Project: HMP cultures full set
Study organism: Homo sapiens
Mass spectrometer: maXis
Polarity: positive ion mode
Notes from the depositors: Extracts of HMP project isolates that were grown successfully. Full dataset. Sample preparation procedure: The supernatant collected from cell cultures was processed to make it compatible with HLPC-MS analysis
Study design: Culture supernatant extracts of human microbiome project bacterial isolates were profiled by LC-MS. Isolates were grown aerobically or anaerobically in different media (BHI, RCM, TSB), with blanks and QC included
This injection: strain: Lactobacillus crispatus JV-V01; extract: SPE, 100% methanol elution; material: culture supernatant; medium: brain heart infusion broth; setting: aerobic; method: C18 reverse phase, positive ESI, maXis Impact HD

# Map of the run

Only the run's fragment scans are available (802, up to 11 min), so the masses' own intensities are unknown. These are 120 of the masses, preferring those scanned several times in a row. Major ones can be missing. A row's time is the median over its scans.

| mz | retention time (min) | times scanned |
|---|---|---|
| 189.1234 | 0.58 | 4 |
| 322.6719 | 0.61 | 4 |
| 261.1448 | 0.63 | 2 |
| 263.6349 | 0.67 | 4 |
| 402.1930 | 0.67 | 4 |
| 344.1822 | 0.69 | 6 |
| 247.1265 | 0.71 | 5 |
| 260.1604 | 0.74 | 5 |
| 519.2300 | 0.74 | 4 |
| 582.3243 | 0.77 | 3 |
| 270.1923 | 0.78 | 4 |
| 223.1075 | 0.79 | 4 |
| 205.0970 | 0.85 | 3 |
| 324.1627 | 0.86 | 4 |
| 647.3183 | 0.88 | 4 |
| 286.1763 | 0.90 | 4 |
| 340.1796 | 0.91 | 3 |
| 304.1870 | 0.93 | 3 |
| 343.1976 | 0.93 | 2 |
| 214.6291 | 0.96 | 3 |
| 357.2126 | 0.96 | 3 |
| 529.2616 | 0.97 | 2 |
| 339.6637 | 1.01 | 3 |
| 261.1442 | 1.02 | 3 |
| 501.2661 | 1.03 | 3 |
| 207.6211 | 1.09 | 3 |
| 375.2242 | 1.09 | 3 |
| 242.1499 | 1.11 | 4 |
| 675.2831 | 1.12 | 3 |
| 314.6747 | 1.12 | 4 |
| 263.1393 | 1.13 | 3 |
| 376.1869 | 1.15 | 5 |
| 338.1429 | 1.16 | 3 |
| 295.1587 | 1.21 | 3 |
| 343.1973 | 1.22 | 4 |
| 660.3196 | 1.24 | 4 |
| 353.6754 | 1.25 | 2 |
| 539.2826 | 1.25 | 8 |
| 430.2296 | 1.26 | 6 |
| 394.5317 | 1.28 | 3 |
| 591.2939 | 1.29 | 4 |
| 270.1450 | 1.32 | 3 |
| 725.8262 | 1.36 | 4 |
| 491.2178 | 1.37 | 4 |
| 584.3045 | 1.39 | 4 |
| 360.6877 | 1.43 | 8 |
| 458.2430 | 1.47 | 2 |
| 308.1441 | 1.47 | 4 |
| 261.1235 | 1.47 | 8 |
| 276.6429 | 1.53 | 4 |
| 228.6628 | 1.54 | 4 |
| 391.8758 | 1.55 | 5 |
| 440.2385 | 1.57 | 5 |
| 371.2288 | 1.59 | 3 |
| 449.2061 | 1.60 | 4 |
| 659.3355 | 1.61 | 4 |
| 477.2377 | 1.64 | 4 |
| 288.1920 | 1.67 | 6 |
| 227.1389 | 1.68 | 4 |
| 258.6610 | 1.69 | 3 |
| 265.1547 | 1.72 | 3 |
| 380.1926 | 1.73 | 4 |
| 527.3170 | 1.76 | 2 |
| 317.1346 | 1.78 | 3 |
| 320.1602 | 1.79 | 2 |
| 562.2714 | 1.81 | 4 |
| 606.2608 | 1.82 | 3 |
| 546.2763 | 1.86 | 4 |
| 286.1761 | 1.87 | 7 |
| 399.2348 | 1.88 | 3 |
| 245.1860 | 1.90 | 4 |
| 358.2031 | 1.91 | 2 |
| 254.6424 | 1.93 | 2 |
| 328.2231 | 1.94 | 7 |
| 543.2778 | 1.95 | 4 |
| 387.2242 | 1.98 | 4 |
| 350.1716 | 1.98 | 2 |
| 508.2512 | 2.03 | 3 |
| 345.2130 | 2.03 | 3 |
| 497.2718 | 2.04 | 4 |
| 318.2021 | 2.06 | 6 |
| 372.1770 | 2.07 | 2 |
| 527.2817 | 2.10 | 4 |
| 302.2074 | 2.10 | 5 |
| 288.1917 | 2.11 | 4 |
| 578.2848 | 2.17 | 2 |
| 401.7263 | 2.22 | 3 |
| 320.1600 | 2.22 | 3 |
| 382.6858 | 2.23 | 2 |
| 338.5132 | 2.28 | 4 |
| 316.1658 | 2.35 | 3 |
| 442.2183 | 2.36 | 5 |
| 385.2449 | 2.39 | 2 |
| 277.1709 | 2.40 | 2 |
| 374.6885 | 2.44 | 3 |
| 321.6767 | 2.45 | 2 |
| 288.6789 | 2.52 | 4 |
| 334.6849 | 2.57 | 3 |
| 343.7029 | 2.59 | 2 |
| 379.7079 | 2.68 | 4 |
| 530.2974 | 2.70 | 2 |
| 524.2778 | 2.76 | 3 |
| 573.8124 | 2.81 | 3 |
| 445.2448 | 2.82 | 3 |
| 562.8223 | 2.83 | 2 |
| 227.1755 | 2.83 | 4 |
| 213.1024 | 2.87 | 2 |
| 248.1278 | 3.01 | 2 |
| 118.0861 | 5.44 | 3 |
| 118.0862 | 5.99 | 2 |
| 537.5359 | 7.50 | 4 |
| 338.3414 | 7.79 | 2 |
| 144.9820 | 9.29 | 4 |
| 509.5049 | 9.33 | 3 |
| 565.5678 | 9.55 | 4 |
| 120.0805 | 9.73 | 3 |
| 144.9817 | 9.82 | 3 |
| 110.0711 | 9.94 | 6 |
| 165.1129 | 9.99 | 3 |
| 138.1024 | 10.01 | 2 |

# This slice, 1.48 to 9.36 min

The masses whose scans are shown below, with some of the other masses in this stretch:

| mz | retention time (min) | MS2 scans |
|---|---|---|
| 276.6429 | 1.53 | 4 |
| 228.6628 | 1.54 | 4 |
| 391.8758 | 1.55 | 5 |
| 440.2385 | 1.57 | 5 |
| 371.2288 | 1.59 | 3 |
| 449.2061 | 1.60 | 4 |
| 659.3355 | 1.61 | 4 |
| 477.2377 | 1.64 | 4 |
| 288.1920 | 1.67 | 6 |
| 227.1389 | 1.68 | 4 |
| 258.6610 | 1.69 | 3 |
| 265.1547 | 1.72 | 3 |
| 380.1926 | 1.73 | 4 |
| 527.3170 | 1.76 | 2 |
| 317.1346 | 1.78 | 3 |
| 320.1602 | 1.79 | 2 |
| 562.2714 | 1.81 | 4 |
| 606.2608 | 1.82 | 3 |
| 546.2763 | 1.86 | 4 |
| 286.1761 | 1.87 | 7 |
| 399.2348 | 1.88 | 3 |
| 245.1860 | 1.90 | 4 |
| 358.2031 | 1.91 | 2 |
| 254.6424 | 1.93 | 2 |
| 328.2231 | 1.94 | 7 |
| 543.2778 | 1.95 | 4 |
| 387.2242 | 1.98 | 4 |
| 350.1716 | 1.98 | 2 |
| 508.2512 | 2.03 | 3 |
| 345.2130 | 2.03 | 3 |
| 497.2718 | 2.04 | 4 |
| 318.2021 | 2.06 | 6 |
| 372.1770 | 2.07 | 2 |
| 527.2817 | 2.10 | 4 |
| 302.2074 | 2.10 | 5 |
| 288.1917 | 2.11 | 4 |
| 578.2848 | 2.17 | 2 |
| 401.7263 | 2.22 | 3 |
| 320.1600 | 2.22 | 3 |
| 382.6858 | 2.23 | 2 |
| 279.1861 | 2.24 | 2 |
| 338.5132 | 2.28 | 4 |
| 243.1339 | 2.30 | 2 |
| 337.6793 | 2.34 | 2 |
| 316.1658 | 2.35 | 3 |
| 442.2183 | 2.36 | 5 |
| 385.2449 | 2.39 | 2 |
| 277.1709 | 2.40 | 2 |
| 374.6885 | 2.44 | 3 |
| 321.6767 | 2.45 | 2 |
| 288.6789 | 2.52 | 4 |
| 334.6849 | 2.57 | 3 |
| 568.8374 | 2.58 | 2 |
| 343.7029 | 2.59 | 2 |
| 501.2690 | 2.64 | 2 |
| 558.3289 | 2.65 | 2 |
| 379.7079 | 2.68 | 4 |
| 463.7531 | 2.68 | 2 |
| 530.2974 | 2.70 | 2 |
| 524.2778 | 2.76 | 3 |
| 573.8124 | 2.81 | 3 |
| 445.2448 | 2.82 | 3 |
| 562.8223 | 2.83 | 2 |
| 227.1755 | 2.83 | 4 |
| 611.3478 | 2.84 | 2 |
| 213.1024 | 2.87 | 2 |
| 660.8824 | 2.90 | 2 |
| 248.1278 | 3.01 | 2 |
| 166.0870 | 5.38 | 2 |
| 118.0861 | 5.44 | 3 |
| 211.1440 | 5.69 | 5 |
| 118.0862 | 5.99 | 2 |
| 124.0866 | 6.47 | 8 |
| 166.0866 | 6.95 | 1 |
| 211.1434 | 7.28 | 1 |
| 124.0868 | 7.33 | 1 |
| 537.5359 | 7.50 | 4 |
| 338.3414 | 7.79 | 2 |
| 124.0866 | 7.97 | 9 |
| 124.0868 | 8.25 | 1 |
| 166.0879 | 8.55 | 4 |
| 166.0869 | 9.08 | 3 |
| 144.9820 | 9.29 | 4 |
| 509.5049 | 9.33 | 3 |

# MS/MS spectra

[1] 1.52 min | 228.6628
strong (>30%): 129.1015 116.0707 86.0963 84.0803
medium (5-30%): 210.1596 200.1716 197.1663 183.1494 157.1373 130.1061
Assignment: Not annotated.

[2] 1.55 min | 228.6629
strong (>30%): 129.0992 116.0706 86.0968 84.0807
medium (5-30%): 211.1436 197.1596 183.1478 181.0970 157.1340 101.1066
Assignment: No annotation.

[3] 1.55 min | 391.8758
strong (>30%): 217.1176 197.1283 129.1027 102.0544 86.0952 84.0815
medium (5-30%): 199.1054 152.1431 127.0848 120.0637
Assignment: Small ions: 152.1431 C10H18N+, 129.1027 C6H13N2O+, 102.0544 C4H8NO2+, 86.0952 C5H12N+, 84.0815 C5H10N+.

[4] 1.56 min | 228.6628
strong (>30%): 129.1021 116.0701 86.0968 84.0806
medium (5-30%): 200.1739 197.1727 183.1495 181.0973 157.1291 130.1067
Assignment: Not annotated.

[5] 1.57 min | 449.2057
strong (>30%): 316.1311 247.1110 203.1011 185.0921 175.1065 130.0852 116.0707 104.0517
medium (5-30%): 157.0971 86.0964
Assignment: Likely CSCCC(NC(=O)C(NC(=O)C(N)C(C)O)C(C)O)C(=O)N1CCCC1C(=O)O or a close isomer (C18H32N4O7S, [M+H]+). Confidence 0.76.
Assigned peaks:
316.1311 = C13H22N3O4S+
247.1110 = C10H19N2O3S+
203.1011 = C8H15N2O4+
185.0921 = C8H13N2O3+
175.1065 = C7H15N2O3+
157.0971 = C7H13N2O2+
130.0852 = C6H12NO2+
116.0707 = C5H10NO2+
104.0517 = C4H10NS+
86.0964 = C5H12N+

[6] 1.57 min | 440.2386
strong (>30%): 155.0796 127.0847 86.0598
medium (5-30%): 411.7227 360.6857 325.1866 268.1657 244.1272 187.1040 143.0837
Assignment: Small ions: 86.0598 C4H8NO+.

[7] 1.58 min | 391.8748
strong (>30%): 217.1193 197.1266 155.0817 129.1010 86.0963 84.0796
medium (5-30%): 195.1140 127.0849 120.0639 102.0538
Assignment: Small ions: 120.0639 C4H10NO3+, 102.0538 C4H8NO2+, 86.0963 C5H12N+, 84.0796 C5H10N+.

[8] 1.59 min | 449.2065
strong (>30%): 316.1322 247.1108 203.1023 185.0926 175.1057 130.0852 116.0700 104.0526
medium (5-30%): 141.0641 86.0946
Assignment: Likely CSCCC(NC(=O)C(NC(=O)C(N)C(C)O)C(C)O)C(=O)N1CCCC1C(=O)O or a close isomer (C18H32N4O7S, [M+H]+). Confidence 0.76. Class: Carboxylic acids and derivatives.
Assigned peaks:
316.1322 = C13H22N3O4S+
247.1108 = C10H19N2O3S+
203.1023 = C8H15N2O4+
185.0926 = C8H13N2O3+
175.1057 = C7H15N2O3+
141.0641 = C6H9N2O2+
130.0852 = C6H12NO2+
116.0700 = C5H10NO2+
104.0526 = C4H10NS+

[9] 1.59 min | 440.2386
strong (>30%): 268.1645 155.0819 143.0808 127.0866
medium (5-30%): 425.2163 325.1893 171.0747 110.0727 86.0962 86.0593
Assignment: Small ions: 86.0962 C5H12N+, 86.0593 C4H8NO+. Formula candidates: C21H34N3O7+, score 0.13.

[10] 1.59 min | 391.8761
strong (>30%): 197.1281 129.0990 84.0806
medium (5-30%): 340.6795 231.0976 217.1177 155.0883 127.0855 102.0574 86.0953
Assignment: Small ions: 86.0953 C5H12N+, 84.0806 C5H10N+.

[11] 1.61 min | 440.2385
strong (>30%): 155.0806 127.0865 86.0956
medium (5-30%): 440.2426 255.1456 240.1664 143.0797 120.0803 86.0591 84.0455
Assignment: Small ions: 86.0956 C5H12N+, 86.0591 C4H8NO+.

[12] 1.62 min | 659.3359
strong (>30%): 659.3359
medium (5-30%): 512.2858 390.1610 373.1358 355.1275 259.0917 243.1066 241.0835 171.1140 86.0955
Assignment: C27H47N8O11+; most likely C27H46N8O11 as [M+H]+. No structure assigned. A better scan would help confirm this. Confidence 0.81.
Assigned peaks:
659.3359 = C27H47N8O11+ (precursor)
390.1610 = C14H24N5O8+
373.1358 = C14H21N4O8+
86.0955 = C5H12N+

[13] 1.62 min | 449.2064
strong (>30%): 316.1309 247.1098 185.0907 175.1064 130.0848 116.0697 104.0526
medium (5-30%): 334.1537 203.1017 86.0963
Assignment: Likely CSCCC(NC(=O)C(NC(=O)C(N)C(C)O)C(C)O)C(=O)N1CCCC1C(=O)O or a close isomer (C18H32N4O7S, [M+H]+). Confidence 0.74. Class: Carboxylic acids and derivatives.
Assigned peaks:
316.1309 = C13H22N3O4S+
247.1098 = C10H19N2O3S+
203.1017 = C8H15N2O4+
185.0907 = C8H13N2O3+
175.1064 = C7H15N2O3+
130.0848 = C6H12NO2+
116.0697 = C5H10NO2+
104.0526 = C4H10NS+
86.0963 = C5H12N+

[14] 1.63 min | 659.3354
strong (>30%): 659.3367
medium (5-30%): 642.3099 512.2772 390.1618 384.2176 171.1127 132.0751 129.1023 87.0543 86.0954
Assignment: C27H47N8O11+; most likely C27H46N8O11 as [M+H]+. No structure assigned. A better scan would help confirm this. Confidence 0.87.
Assigned peaks:
659.3367 = C27H47N8O11+ (precursor)
642.3099 = C27H44N7O11+ loss of NH3
171.1127 = C8H15N2O2+
129.1023 = C6H13N2O+
87.0543 = C3H7N2O+
86.0954 = C5H12N+

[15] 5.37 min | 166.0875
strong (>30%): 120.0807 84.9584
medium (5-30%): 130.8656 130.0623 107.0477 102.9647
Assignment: Tentatively Phenylalanine, NC(Cc1ccccc1)C(=O)O (C9H11NO2, [M+H]+). Confidence 0.64.
Ranked candidates for C9H11NO2 [M+H]+:
Phenylalanine, NC(Cc1ccccc1)C(=O)O: 0.64
something else: 0.36
Assigned peaks:
107.0477 = C7H7O+ loss of C2H5NO

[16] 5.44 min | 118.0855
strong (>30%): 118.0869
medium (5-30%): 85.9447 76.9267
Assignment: Ion formula probably C5H12NO2+. A better scan would help confirm this.

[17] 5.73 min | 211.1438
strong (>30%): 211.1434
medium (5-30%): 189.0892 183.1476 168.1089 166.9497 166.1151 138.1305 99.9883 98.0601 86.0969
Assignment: C11H19N2O2+; most likely C11H18N2O2 as [M+H]+. No structure assigned.

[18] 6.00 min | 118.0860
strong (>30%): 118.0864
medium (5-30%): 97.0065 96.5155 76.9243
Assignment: Composition C5H12NO2+; not identified further. A better scan would help confirm this.

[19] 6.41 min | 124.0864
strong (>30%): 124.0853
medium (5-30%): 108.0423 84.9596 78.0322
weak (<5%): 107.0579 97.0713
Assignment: C6H10N3+; most likely C6H9N3 as [M+H]+. No structure assigned.

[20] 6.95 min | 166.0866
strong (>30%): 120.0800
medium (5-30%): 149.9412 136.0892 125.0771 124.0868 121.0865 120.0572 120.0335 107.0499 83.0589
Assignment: Tentatively Phenylalanine, NC(Cc1ccccc1)C(=O)O (C9H11NO2, [M+H]+). Confidence 0.52.
Ranked candidates for C9H11NO2 [M+H]+:
Phenylalanine, NC(Cc1ccccc1)C(=O)O: 0.52
something else: 0.48
Assigned peaks:
120.0572 = C8H8O+•
107.0499 = C7H7O+ loss of C2H5NO

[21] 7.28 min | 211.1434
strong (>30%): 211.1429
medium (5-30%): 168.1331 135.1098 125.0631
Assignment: Ion formula probably C11H19N2O2+.

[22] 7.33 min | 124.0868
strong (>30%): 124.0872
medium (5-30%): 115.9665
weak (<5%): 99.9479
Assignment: Composition C6H10N3+; not identified further. A better scan would help confirm this.

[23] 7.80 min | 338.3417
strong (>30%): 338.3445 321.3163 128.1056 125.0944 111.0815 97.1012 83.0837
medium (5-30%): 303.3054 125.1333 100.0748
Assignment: Neutral losses: H2O + NH3 to 303.3054. Formula candidates: C22H44NO+, score 0.78. Top candidate: [M+H]+ of C22H43NO. Assuming C22H44NO+: peaks explained: 321.3163 C22H41O+, 303.3054 C22H39+, 128.1056 C7H14NO+, 125.0944 C8H13O+, 100.0748 C5H10NO+, 97.1012 C7H13+.

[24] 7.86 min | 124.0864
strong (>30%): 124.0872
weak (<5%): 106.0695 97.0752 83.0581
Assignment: Ion formula probably C6H10N3+.

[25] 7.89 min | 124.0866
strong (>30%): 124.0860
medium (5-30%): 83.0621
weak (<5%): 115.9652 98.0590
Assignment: Ion formula probably C6H10N3+.

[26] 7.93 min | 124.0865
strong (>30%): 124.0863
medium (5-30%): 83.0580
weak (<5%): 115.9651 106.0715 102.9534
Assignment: Ion formula probably C6H10N3+.

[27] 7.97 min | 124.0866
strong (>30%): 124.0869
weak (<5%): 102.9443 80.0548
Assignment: Composition C6H10N3+; not identified further. A better scan would help confirm this.

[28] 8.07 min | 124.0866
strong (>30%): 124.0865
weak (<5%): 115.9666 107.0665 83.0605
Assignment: Composition C6H10N3+; not identified further.

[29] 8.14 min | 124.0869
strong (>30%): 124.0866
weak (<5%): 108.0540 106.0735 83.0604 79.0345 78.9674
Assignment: Composition C6H10N3+; not identified further.

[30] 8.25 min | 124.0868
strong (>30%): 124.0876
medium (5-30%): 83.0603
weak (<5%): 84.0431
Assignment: Composition C6H10N3+; not identified further. A better scan would help confirm this. Confidence 0.95.
Assigned peaks:
124.0876 = C6H10N3+ (precursor)
83.0603 = C4H7N2+ loss of C2H3N

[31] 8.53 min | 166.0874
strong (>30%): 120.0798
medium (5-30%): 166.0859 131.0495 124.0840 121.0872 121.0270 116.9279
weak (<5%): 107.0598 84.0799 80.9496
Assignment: Formula candidates: C9H12NO2+, score 0.69. Top candidate: [M+H]+ of C9H11NO2. Assuming C9H12NO2+: assigned ions: 131.0495 C9H7O+, 121.0270 C7H5O2+, 84.0799 C5H10N+.

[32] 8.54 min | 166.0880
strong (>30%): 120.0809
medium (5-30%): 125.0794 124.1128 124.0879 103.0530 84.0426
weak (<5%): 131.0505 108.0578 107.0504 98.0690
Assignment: No confident match or formula.

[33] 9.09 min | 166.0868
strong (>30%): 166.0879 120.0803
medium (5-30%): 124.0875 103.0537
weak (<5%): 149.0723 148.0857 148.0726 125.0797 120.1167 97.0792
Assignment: Tentatively Phenylalanine, NC(Cc1ccccc1)C(=O)O (C9H11NO2, [M+H]+). A better scan would help confirm this. Confidence 0.56.
Ranked candidates for C9H11NO2 [M+H]+:
Phenylalanine, NC(Cc1ccccc1)C(=O)O: 0.56
something else: 0.44
Assigned peaks:
103.0537 = C8H7+ loss of CH5NO2

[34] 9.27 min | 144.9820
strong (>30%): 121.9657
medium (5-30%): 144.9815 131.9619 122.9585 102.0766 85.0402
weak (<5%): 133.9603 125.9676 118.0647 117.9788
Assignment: Likely inorganic or metal-containing ion. Confidence 0.80.

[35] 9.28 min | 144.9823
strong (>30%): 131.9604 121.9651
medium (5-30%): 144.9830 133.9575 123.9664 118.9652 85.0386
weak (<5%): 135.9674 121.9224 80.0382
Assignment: Likely inorganic or metal-containing ion. Confidence 0.80.

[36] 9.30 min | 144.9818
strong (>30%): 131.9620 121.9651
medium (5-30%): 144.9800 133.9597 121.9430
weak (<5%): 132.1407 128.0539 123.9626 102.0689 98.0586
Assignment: Likely inorganic or metal-containing ion. Confidence 0.80.

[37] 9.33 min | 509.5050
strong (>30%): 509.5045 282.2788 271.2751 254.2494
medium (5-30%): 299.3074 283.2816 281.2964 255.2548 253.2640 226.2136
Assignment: Ion formula probably C32H65N2O2+. A better scan would help confirm this.

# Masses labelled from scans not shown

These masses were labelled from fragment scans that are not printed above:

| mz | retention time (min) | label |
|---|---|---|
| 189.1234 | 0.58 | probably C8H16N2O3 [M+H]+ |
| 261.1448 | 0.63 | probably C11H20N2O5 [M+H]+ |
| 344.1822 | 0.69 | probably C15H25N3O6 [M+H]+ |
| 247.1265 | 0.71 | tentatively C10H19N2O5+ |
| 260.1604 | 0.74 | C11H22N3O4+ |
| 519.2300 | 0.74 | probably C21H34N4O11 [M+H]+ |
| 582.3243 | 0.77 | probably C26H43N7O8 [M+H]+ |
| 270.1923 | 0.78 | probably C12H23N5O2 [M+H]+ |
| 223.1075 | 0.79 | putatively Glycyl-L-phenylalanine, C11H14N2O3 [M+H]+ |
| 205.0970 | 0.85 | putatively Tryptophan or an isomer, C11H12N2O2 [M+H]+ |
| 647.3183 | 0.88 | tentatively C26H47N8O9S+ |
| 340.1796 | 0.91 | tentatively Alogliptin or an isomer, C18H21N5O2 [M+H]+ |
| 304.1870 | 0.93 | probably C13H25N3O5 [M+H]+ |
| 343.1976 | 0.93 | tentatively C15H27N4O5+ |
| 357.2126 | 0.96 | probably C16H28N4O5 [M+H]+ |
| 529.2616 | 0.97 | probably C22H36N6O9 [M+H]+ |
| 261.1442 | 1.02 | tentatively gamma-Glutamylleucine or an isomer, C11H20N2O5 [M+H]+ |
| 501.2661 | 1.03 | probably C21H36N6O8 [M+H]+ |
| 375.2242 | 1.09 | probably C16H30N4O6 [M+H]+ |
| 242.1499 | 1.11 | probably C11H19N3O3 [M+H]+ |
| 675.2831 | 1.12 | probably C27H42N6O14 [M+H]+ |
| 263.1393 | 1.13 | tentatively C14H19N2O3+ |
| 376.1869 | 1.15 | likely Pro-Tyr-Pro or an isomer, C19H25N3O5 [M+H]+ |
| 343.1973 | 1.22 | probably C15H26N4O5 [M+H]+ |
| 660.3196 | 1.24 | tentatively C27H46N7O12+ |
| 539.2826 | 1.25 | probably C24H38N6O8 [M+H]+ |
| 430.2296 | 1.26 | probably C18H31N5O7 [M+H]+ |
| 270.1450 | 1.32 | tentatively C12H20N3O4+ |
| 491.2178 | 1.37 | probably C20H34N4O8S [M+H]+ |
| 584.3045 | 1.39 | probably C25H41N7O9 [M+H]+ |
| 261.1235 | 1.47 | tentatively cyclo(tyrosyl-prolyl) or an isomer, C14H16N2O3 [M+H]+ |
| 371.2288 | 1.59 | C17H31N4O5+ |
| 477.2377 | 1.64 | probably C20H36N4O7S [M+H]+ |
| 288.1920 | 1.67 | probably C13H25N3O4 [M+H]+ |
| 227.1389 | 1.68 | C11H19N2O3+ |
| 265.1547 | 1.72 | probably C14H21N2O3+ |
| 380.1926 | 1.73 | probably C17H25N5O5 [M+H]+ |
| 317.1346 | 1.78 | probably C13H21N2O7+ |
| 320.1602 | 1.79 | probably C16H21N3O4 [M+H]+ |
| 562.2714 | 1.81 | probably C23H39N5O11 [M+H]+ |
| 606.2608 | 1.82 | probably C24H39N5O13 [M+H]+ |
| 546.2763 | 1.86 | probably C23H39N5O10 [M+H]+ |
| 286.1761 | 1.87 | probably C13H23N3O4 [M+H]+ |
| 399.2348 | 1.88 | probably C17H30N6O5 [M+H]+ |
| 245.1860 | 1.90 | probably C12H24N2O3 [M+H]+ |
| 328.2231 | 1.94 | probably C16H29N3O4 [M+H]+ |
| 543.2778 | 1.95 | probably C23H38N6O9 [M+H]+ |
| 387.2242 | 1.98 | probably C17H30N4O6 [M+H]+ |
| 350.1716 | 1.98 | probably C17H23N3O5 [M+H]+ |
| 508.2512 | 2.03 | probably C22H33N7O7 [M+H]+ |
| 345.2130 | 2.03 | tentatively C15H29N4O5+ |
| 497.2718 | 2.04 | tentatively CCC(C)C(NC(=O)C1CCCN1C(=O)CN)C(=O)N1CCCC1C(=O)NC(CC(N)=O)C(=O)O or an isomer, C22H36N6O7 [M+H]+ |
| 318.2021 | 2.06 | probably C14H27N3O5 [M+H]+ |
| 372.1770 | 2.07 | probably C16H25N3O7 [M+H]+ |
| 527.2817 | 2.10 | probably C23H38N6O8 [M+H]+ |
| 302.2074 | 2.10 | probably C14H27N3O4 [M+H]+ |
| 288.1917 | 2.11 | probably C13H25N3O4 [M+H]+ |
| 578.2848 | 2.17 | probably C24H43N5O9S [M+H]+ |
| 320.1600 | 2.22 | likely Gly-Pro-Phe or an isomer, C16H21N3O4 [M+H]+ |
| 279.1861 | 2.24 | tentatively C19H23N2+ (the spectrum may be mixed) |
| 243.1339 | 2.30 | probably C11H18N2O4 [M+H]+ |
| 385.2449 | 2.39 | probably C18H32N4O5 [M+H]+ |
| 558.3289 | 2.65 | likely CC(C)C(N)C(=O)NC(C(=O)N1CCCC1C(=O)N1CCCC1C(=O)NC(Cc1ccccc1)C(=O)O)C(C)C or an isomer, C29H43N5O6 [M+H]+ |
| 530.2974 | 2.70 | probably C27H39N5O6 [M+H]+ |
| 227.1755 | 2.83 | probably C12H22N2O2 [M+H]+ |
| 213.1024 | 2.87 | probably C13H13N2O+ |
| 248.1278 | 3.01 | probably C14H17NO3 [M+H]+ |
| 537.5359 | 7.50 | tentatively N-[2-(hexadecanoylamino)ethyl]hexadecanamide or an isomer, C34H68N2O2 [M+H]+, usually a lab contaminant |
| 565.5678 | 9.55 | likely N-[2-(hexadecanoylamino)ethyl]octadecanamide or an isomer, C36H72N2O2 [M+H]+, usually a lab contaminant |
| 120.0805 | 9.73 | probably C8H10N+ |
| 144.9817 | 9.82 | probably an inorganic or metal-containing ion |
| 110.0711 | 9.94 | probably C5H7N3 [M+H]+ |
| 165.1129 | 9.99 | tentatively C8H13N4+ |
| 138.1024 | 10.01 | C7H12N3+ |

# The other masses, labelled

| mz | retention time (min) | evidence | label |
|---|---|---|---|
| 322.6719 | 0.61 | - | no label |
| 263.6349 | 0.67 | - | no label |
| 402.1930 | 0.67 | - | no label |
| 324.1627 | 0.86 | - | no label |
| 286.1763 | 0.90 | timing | probably [M+H-H2O]+ of the molecule that gives 304.1870 (C13H25N3O5) |
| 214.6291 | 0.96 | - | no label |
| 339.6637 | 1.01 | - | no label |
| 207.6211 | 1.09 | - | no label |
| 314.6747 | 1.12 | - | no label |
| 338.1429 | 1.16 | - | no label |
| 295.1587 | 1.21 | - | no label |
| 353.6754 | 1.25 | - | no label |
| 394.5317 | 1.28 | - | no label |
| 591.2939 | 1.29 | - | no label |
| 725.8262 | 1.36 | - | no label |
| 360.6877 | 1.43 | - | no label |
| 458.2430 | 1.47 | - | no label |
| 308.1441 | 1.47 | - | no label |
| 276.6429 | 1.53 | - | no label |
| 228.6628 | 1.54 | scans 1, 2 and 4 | no label |
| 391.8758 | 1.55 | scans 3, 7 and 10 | no label |
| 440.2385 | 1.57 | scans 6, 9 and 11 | no label |
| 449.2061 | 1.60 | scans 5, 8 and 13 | likely CSCCC(NC(=O)C(NC(=O)C(N)C(C)O)C(C)O)C(=O)N1CCCC1C(=O)O or an isomer, C18H32N4O7S [M+H]+ |
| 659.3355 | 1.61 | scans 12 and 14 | probably C27H46N8O11 [M+H]+ |
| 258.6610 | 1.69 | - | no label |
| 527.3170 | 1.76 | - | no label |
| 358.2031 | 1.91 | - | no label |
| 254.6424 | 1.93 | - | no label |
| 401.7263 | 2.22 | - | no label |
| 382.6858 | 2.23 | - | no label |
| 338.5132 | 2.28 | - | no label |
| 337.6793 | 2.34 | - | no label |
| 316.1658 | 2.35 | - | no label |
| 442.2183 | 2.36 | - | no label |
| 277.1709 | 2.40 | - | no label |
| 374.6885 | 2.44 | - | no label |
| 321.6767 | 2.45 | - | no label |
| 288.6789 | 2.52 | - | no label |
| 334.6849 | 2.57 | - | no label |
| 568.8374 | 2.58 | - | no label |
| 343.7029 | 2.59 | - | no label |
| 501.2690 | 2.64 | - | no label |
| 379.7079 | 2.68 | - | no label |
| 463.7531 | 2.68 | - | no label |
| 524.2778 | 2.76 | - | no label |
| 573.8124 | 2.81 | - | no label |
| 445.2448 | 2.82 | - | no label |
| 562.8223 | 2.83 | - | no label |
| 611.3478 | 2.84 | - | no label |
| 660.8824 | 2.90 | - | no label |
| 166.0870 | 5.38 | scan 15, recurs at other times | tentatively Phenylalanine, C9H11NO2 [M+H]+ (perhaps background, or a peak's tail) |
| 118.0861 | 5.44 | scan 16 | tentatively C5H12NO2+ |
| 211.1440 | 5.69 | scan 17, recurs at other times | probably C11H18N2O2 [M+H]+ (perhaps background, or a peak's tail) |
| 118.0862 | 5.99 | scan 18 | probably C5H12NO2+ |
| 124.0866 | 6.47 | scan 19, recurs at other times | probably C6H9N3 [M+H]+ (perhaps background, or a peak's tail) |
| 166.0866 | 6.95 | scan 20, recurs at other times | tentatively Phenylalanine, C9H11NO2 [M+H]+ (perhaps background, or a peak's tail) |
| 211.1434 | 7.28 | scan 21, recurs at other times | tentatively C11H19N2O2+ (perhaps background, or a peak's tail) |
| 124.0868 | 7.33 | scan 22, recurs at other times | probably C6H10N3+ (perhaps background, or a peak's tail) |
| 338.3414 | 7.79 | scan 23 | no label |
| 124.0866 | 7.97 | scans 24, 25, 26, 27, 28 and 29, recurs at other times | tentatively C6H10N3+ (perhaps background, or a peak's tail) |
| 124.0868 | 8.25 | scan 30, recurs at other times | probably C6H10N3+ (perhaps background, or a peak's tail) |
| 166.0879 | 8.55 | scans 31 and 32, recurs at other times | no label (perhaps background, or a peak's tail) |
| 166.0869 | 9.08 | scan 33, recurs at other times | tentatively Phenylalanine, C9H11NO2 [M+H]+ (perhaps background, or a peak's tail) |
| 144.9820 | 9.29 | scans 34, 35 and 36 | probably an inorganic or metal-containing ion |
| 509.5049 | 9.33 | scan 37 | tentatively C32H65N2O2+ |

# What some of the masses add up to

- At 0.93 min, 2 masses probably come from one molecule, C13H25N3O5: 304.1870 [M+H]+ and 286.1763 [M+H-H2O]+.